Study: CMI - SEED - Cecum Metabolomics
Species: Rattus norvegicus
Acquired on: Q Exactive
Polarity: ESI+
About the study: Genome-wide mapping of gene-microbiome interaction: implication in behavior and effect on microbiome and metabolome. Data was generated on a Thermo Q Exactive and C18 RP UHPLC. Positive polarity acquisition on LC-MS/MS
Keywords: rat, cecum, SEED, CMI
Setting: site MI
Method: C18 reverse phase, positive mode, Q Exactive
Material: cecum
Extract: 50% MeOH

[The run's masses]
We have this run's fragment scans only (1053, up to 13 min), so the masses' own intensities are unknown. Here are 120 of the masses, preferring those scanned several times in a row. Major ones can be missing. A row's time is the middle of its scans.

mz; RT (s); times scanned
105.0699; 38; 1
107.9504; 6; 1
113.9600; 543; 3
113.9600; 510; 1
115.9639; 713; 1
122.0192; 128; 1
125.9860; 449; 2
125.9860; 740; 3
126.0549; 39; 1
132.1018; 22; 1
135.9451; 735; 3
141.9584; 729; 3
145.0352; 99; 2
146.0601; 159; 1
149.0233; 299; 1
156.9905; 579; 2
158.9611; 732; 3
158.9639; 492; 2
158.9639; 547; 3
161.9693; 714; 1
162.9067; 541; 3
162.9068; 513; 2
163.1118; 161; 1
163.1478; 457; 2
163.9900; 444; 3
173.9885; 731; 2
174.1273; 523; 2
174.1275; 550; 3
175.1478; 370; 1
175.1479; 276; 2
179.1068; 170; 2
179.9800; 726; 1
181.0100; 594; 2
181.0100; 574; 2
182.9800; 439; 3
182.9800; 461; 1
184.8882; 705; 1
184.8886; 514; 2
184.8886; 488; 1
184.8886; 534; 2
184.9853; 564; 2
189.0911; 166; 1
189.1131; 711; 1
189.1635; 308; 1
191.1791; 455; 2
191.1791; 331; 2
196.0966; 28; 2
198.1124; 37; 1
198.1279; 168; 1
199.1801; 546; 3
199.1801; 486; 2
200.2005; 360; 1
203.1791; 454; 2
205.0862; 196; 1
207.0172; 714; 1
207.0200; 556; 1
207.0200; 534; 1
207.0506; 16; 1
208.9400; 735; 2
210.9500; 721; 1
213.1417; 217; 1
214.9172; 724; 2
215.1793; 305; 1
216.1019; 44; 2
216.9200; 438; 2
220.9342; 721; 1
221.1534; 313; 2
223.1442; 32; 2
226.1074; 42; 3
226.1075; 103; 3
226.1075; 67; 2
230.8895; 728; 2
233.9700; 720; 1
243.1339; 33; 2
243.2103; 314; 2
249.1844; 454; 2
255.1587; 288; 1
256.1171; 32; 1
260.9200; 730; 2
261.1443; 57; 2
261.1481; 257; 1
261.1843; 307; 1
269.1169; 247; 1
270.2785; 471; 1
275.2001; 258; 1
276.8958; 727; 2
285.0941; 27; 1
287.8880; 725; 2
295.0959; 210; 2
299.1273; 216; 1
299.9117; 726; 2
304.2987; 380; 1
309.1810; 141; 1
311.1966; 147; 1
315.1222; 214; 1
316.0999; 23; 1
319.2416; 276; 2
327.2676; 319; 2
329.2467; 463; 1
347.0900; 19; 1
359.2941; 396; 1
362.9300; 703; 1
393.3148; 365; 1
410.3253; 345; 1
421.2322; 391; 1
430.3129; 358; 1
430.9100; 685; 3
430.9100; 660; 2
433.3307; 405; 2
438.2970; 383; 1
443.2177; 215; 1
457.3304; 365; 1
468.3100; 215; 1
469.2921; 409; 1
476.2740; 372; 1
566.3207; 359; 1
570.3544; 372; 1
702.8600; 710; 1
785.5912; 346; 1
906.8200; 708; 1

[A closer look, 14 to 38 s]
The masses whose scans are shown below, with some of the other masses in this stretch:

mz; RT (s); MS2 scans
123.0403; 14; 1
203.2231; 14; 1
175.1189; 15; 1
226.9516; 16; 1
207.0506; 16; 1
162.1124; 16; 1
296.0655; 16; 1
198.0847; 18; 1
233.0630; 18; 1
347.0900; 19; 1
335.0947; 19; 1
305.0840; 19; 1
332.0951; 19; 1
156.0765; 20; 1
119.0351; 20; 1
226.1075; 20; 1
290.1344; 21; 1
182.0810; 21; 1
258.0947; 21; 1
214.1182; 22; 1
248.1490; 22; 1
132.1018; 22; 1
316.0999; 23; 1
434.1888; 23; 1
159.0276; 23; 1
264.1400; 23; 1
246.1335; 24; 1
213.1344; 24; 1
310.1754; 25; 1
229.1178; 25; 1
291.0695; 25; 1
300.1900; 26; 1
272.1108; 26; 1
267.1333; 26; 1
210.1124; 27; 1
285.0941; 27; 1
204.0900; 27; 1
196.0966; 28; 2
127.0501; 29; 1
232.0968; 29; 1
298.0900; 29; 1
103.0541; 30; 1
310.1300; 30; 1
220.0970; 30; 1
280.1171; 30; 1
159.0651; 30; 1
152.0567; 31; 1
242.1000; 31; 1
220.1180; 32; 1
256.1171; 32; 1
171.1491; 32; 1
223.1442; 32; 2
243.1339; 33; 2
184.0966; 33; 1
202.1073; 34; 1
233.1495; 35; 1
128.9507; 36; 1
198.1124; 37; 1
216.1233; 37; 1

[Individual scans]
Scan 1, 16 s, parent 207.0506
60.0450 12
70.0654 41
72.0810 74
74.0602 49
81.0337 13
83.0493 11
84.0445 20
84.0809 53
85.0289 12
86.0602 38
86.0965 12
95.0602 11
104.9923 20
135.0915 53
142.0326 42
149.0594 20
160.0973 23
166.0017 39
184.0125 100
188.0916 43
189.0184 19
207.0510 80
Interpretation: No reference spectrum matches. Formula: undetermined. Fragments with one fitting formula: 86.0602 C4H8NO+, 85.0289 C4H5O2+, 84.0445 C4H6NO+. Commonly read as 84.0445 (glutamate or glutamine fragment), though other structures fit.

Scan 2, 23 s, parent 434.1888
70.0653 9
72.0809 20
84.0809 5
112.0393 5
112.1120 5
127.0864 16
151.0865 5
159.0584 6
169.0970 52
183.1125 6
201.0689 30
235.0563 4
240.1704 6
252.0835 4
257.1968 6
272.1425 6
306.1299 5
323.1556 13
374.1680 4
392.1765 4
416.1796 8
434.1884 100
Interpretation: C17H32N5O4S2+; most likely C17H31N5O4S2 as [M+H]+. No structure assigned. Confidence 0.87.
Assigned peaks: 434.1884: C17H32N5O4S2+ (precursor); 416.1796: C17H30N5O3S2+; 374.1680: C15H28N5O2S2+; 323.1556: C12H27N4O2S2+; 306.1299: C12H24N3O2S2+; 272.1425: C12H22N3O2S+; 257.1968: C12H25N4O2+; 240.1704: C12H22N3O2+; 235.0563: C8H15N2O2S2+; 183.1125: C9H15N2O2+; 169.0970: C8H13N2O2+; 159.0584: C6H11N2OS+; 151.0865: C8H11N2O+; 127.0864: C6H11N2O+; 112.1120: C7H14N+; 112.0393: C5H6NO2+; 84.0809: C5H10N+; 72.0809: C4H10N+; 70.0653: C4H8N+

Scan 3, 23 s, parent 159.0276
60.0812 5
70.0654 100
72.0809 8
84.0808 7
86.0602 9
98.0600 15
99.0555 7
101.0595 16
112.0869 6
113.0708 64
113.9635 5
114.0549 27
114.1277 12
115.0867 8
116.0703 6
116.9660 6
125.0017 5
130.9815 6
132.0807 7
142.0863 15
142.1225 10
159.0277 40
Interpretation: The ion is C5H4N4NaO+. Possibly formed in the source. Some main peaks are unassigned, so the spectrum may be mixed.

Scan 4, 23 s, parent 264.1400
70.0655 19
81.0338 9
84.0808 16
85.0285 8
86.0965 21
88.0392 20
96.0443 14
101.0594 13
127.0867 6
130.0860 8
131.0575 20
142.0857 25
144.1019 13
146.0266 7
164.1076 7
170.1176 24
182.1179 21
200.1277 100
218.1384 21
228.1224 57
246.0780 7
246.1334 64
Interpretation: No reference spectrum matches. Formula: undetermined. Fragments with one fitting formula: 96.0443 C5H6NO+, 86.0965 C5H12N+, 84.0808 C5H10N+, 81.0338 C5H5O+, 70.0655 C4H8N+. Commonly read as 86.0965 (leucine or isoleucine immonium), 84.0808 (lysine or pipecolate immonium), 70.0655 (proline immonium), though other structures fit.

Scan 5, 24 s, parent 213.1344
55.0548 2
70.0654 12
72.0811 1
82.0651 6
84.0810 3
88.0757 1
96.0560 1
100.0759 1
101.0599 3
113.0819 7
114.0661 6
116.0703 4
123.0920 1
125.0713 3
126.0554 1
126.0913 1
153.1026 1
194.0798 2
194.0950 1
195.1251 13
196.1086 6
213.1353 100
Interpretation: The ion is C9H17N4O2+. Confidence 0.98.
Assigned peaks: 213.1353: C9H17N4O2+ (precursor); 196.1086: C9H14N3O2+; 153.1026: C8H13N2O+; 126.0913: C7H12NO+; 126.0554: C6H8NO2+; 125.0713: C6H9N2O+; 123.0920: C7H11N2+; 116.0703: C5H10NO2+; 114.0661: C4H8N3O+; 113.0819: C4H9N4+; 101.0599: C5H9O2+; 100.0759: C5H10NO+; 96.0560: C4H6N3+; 88.0757: C4H10NO+; 84.0810: C5H10N+; 82.0651: C5H8N+; 72.0811: C4H10N+; 70.0654: C4H8N+; 55.0548: C4H7+

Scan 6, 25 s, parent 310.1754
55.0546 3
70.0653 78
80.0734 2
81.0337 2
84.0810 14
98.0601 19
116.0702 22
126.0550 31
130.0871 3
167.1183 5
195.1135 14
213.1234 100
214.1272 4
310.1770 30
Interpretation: Likely Pro-Pro-Pro, O=C(O)C1CCCN1C(=O)C1CCCN1C(=O)C1CCCN1 or a close isomer (C15H23N3O4, [M+H]+). Confidence 0.79.
Assigned peaks: 310.1770: C15H24N3O4+ (precursor); 213.1234: C10H17N2O3+; 195.1135: C10H15N2O2+; 167.1183: C9H15N2O+; 126.0550: C6H8NO2+; 116.0702: C5H10NO2+; 98.0601: C5H8NO+; 84.0810: C5H10N+; 70.0653: C4H8N+

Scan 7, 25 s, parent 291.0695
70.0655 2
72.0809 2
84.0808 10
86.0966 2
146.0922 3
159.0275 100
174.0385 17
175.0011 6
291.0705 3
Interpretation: Likely Inosine, O=c1nc[nH]c2c1ncn2C1OC(CO)C(O)C1O (C10H12N4O5, [M+Na]+). Confidence 0.81.
Assigned peaks: 291.0705: C10H12N4NaO5+ (precursor); 174.0385: C4H6N4O4+•; 159.0275: C5H4N4NaO+; 84.0808: C5H10N+
Structure candidates for C10H12N4O5 [M+Na]+, most likely first: 81% Inosine, O=c1nc[nH]c2c1ncn2C1OC(CO)C(O)C1O; 19% other

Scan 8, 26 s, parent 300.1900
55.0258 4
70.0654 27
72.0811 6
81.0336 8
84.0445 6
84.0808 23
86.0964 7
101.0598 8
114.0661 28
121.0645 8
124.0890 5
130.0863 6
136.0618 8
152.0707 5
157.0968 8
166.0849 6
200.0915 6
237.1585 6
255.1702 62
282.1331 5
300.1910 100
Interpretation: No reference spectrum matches. Formula: undetermined. Fragments with one fitting formula: 157.0968 C7H13N2O2+, 152.0707 C8H10NO2+, 136.0618 C5H6N5+, 130.0863 C6H12NO2+, 121.0645 C8H9O+, 114.0661 C4H8N3O+, 101.0598 C5H9O2+, 86.0964 C5H12N+, 84.0808 C5H10N+, 84.0445 C4H6NO+, 81.0336 C5H5O+, 72.0811 C4H10N+, 70.0654 C4H8N+. Commonly read as 84.0808 (lysine or pipecolate immonium), 70.0654 (proline immonium), though other structures fit.

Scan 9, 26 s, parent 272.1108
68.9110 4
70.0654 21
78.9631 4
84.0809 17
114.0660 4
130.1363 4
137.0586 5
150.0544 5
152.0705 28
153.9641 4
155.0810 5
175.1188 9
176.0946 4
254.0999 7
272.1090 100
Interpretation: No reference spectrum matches. Formula: undetermined. Mass differences fit H2O to 254.0999. Fragments with one fitting formula: 155.0810 C7H11N2O2+, 114.0660 C4H8N3O+, 84.0809 C5H10N+, 70.0654 C4H8N+. Commonly read as 84.0809 (lysine or pipecolate immonium), 70.0654 (proline immonium), though other structures fit.

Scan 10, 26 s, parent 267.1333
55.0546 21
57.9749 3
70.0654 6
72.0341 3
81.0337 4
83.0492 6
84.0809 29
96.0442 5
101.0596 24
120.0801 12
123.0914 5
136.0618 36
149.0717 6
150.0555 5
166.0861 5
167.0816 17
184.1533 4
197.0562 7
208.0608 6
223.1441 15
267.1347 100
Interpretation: The ion is C13H19N2O4+. Another ion of the same compound would help confirm this. Confidence 0.91.
Assigned peaks: 267.1347: C13H19N2O4+ (precursor); 223.1441: C12H19N2O2+; 208.0608: C10H10NO4+; 197.0562: C8H9N2O4+; 167.0816: C8H11N2O2+; 166.0861: C9H12NO2+; 150.0555: C8H8NO2+; 149.0717: C8H9N2O+; 123.0914: C7H11N2+; 120.0801: C8H10N+; 101.0596: C5H9O2+; 96.0442: C5H6NO+; 84.0809: C5H10N+; 83.0492: C5H7O+; 81.0337: C5H5O+; 70.0654: C4H8N+; 55.0546: C4H7+

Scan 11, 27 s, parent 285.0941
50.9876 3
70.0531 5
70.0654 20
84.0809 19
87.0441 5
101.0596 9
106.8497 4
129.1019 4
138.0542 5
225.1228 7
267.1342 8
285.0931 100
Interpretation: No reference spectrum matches. Formula: undetermined. Fragments with one fitting formula: 129.1019 C6H13N2O+, 101.0596 C5H9O2+, 87.0441 C4H7O2+, 84.0809 C5H10N+, 70.0654 C4H8N+. Commonly read as 84.0809 (lysine or pipecolate immonium), 70.0654 (proline immonium), though other structures fit.

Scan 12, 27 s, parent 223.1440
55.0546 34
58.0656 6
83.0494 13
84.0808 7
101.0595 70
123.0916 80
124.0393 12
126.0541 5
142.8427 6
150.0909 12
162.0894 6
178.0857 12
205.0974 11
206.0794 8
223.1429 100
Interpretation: Best ion formula, uncertain: C12H19N2O2+. Confidence 0.84.
Assigned peaks: 223.1429: C12H19N2O2+ (precursor); 178.0857: C10H12NO2+; 150.0909: C9H12NO+; 126.0541: C6H8NO2+; 124.0393: C6H6NO2+; 123.0916: C7H11N2+; 101.0595: C5H9O2+; 84.0808: C5H10N+; 83.0494: C5H7O+; 58.0656: C3H8N+; 55.0546: C4H7+

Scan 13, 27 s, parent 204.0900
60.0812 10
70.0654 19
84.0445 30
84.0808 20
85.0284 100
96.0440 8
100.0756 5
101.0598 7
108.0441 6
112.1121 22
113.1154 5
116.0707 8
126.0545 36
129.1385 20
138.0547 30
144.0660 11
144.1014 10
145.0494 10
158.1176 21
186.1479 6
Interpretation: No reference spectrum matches. Formula: undetermined. Fragments with one fitting formula: 138.0547 C7H8NO2+, 112.1121 C7H14N+, 96.0440 C5H6NO+, 84.0808 C5H10N+, 84.0445 C4H6NO+, 70.0654 C4H8N+, 60.0812 C3H10N+. Commonly read as 84.0808 (lysine or pipecolate immonium), 84.0445 (glutamate or glutamine fragment), 70.0654 (proline immonium), though other structures fit.

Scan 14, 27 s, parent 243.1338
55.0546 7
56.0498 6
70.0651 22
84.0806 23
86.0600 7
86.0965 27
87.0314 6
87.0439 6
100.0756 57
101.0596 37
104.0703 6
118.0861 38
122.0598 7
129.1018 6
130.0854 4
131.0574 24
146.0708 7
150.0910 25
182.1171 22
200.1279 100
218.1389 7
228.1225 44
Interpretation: Best ion formula, uncertain: C11H19N2O4+. Confidence 0.89.
Assigned peaks: 200.1279: C10H18NO3+; 182.1171: C10H16NO2+; 150.0910: C9H12NO+; 130.0854: C6H12NO2+; 129.1018: C6H13N2O+; 122.0598: C7H8NO+; 118.0861: C5H12NO2+; 104.0703: C4H10NO2+; 101.0596: C5H9O2+; 100.0756: C5H10NO+; 87.0439: C4H7O2+; 86.0965: C5H12N+; 86.0600: C4H8NO+; 84.0806: C5H10N+; 70.0651: C4H8N+; 56.0498: C3H6N+; 55.0546: C4H7+

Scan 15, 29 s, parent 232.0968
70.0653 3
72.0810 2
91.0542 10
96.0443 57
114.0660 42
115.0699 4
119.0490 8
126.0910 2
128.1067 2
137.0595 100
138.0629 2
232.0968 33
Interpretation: Best ion formula, uncertain: C13H14NO3+. Confidence 0.58.
Assigned peaks: 232.0968: C13H14NO3+ (precursor); 137.0595: C8H9O2+; 119.0490: C8H7O+; 96.0443: C5H6NO+; 91.0542: C7H7+
Structure candidates for C13H14NO3 [M]+, most likely first: 18% Oc1ccc[n+](CCc2ccc(O)c(O)c2)c1 (in silico); 82% other

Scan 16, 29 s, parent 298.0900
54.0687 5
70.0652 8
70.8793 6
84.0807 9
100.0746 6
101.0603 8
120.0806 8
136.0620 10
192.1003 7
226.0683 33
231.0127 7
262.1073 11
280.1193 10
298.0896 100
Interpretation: C11H17NNaO7+; most likely C11H17NO7 as [M+Na]+. No structure assigned. A better scan would help confirm this. Confidence 0.92.
Assigned peaks: 298.0896: C11H17NNaO7+ (precursor); 226.0683: C8H13NNaO5+; 192.1003: C9H15NNaO2+; 120.0806: C8H10N+; 101.0603: C5H9O2+; 84.0807: C5H10N+; 70.0652: C4H8N+
Structure candidates for C11H17NO7 [M+Na]+, most likely first: 43% CC(O)=NC1C2OCC(O2)C(O)C1OC(C)C(=O)O; 4% CC(=O)NC1C2COC(O2)C(O)C1OC(C)C(=O)O; 53% other

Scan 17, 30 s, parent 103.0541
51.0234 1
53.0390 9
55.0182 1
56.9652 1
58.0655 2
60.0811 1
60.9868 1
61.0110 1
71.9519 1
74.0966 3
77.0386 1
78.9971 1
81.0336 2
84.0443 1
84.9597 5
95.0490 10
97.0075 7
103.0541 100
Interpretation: The ion is C8H7+. A better scan would help confirm this.

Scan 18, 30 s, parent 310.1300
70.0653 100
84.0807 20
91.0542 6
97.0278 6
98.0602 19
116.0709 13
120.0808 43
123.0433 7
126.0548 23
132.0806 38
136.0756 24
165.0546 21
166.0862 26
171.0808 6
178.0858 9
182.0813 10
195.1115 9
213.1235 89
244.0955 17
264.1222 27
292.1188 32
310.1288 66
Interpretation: Best ion formula, uncertain: C15H20NO6+. Confidence 0.80.
Assigned peaks: 310.1288: C15H20NO6+ (precursor); 292.1188: C15H18NO5+; 264.1222: C14H18NO4+; 182.0813: C9H12NO3+; 178.0858: C10H12NO2+; 171.0808: C12H11O+; 166.0862: C9H12NO2+; 165.0546: C9H9O3+; 136.0756: C8H10NO+; 132.0806: C9H10N+; 126.0548: C6H8NO2+; 123.0433: C7H7O2+; 120.0808: C8H10N+; 116.0709: C5H10NO2+; 98.0602: C5H8NO+; 97.0278: C5H5O2+; 91.0542: C7H7+; 84.0807: C5H10N+; 70.0653: C4H8N+

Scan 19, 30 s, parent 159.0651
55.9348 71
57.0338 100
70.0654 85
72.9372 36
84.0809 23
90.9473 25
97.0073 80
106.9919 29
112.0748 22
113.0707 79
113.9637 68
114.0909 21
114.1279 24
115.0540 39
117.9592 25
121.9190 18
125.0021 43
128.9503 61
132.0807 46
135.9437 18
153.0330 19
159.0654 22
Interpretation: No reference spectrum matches. Formula: undetermined. Fragments with one fitting formula: 113.0707 C5H9N2O+, 57.0338 C3H5O+.

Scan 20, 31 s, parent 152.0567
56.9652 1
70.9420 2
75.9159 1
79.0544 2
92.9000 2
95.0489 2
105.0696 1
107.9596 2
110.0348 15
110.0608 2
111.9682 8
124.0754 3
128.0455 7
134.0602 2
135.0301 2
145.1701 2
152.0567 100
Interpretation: The ion is C5H6N5O+.

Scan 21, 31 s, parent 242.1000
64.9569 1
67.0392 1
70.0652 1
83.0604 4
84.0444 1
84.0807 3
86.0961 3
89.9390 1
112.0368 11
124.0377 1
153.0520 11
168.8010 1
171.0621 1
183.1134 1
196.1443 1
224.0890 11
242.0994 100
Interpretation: Likely pantothenic acid, CC(C)(CO)C(O)C(=O)NCCC(=O)O (C9H17NO5, [M+Na]+). Confidence 0.87.
Assigned peaks: 242.0994: C9H17NNaO5+ (precursor); 224.0890: C9H15NNaO4+; 171.0621: C6H12NaO4+; 153.0520: C6H10NaO3+; 124.0377: C4H7NNaO2+; 112.0368: C3H7NNaO2+; 86.0961: C5H12N+; 84.0807: C5H10N+; 84.0444: C4H6NO+; 70.0652: C4H8N+
Structure candidates for C9H17NO5 [M+Na]+, most likely first: 87% pantothenic acid, CC(C)(CO)C(O)C(=O)NCCC(=O)O; 13% other

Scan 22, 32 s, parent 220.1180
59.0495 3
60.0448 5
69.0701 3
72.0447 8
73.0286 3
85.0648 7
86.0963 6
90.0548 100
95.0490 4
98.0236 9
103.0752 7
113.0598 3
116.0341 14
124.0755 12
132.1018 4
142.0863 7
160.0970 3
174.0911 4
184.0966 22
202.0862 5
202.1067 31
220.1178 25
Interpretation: Comes out with scan 21, and together they fit one molecule, C9H17NO5, as [M+Na]+ there and [M+H]+ here. Putatively pantothenic acid (C9H17NO5, [M+H]+): CC(C)(CO)C(O)C(=O)NCCC(=O)O.
Assigned peaks: 220.1178: C9H18NO5+ (precursor); 202.1067: C9H16NO4+; 184.0966: C9H14NO3+; 160.0970: C7H14NO3+ (*CNC(=O)C(O)C(C)(C)CO); 142.0863: C7H12NO2+; 124.0755: C7H10NO+; 116.0341: C4H6NO3+ (*C(=O)NCCC(=O)O); 113.0598: C6H9O2+; 103.0752: C5H11O2+ (*C(O)C(C)(C)CO); 98.0236: C4H4NO2+; 95.0490: C6H7O+; 90.0548: C3H8NO2+; 86.0963: C5H12N+; 85.0648: C5H9O+; 73.0286: C3H5O2+; 72.0447: C3H6NO+; 69.0701: C5H9+; 59.0495: C3H7O+

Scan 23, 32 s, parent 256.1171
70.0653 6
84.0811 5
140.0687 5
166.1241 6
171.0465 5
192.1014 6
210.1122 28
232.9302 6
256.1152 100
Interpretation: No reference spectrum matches. Candidate ion formulas, none certain: C12H18NO5+ 0.68. If right, neutral C12H17NO5, [M+H]+. If C12H18NO5+: assigned ions: 210.1122 C11H16NO3+, 192.1014 C11H14NO2+, 84.0811 C5H10N+, 70.0653 C4H8N+. Mass differences fit CH2O2 to 210.1122, CH2O2 + H2O to 192.1014.

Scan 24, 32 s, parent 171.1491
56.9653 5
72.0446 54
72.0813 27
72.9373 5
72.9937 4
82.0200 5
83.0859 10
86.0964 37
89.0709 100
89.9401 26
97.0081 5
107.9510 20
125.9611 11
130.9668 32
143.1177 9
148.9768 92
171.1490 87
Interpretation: Tentatively 3-Cyclohexyl-1,1-dimethylurea, CN(C)C(=O)NC1CCCCC1 (C9H18N2O, [M+H]+). Confidence 0.58.
Assigned peaks: 171.1490: C9H19N2O+ (precursor); 143.1177: C7H15N2O+; 89.0709: C3H9N2O+; 86.0964: C5H12N+; 83.0859: C6H11+; 72.0813: C4H10N+; 72.0446: C3H6NO+
Structure candidates for C9H18N2O [M+H]+, most likely first: 58% 3-Cyclohexyl-1,1-dimethylurea, CN(C)C(=O)NC1CCCCC1; 42% other

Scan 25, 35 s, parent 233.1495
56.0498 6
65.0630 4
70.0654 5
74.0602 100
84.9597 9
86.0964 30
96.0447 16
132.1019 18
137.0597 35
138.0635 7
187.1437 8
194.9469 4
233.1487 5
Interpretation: C10H21N2O4+; most likely C10H20N2O4 as [M+H]+. No structure assigned. Confidence 0.94.
Assigned peaks: 233.1487: C10H21N2O4+ (precursor); 187.1437: C9H19N2O2+; 137.0597: C8H9O2+; 132.1019: C6H14NO2+; 96.0447: C5H6NO+; 86.0964: C5H12N+; 74.0602: C3H8NO+; 70.0654: C4H8N+; 56.0498: C3H6N+

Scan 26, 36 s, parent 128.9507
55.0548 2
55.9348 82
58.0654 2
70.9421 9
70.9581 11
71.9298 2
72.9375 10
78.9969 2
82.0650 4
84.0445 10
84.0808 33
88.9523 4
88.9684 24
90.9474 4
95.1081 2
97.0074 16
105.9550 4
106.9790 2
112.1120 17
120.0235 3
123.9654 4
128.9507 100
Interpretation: Reads as inorganic or metal-containing ion. Confidence 0.80.

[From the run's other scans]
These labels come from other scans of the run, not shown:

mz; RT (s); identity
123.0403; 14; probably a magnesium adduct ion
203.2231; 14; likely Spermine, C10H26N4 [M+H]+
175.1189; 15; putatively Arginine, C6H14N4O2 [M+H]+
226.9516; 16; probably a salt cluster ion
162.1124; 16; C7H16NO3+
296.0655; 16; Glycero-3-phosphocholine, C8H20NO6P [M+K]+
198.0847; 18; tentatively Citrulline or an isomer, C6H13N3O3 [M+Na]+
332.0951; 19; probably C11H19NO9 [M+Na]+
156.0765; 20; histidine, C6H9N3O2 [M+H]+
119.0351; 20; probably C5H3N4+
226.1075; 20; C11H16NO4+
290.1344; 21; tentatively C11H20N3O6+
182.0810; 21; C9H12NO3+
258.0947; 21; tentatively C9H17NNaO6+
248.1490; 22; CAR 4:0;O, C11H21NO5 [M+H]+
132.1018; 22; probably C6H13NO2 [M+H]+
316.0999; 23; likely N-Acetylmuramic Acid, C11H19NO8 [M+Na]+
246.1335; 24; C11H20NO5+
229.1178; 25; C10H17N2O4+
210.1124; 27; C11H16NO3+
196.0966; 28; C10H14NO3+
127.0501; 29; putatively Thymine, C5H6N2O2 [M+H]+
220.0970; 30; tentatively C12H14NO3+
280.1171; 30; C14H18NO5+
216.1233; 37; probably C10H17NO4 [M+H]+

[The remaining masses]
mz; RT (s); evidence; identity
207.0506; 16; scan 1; no label
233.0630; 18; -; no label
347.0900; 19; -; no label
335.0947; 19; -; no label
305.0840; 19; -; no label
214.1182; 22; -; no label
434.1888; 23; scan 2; probably C17H31N5O4S2 [M+H]+
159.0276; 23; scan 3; probably C5H4N4NaO+ (the spectrum may be mixed)
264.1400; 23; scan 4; no label
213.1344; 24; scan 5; C9H17N4O2+
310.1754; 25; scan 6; likely Pro-Pro-Pro or an isomer, C15H23N3O4 [M+H]+
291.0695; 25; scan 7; likely Inosine, C10H12N4O5 [M+Na]+
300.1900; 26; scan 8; no label
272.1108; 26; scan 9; no label
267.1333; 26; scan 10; probably C13H19N2O4+
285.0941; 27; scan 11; no label
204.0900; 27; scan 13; no label
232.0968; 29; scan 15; tentatively C13H14NO3+
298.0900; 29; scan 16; probably C11H17NO7 [M+Na]+
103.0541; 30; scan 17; probably C8H7+
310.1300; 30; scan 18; tentatively C15H20NO6+
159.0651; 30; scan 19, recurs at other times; no label (perhaps background, or a peak's tail)
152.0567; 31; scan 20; probably C5H6N5O+
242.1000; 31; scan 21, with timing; probably [M+Na]+ of the molecule that gives 220.1180 (putatively pantothenic acid)
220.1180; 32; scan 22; putatively pantothenic acid, C9H17NO5 [M+H]+
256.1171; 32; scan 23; no label
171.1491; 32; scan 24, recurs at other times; tentatively 3-Cyclohexyl-1,1-dimethylurea, C9H18N2O [M+H]+ (perhaps background, or a peak's tail)
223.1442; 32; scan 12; tentatively C12H19N2O2+
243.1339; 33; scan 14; tentatively C11H19N2O4+
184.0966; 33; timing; probably [M+H-2H2O]+ of the molecule that gives 220.1180 (putatively pantothenic acid)
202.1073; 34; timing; probably [M+H-H2O]+ of the molecule that gives 220.1180 (putatively pantothenic acid)
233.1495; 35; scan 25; probably C10H20N2O4 [M+H]+
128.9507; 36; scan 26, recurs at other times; probably an inorganic or metal-containing ion (perhaps background, or a peak's tail)
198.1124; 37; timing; probably [M+H-H2O]+ of the molecule that gives 216.1233 (C10H17NO4)

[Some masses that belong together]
- At 32 s, 4 masses probably come from one molecule, putatively pantothenic acid (C9H17NO5): 220.1180 [M+H]+, 242.1000 [M+Na]+, 202.1073 [M+H-H2O]+ and 184.0966 [M+H-2H2O]+.
- At 37 s, 2 masses probably come from one molecule, C10H17NO4: 216.1233 [M+H]+ and 198.1124 [M+H-H2O]+.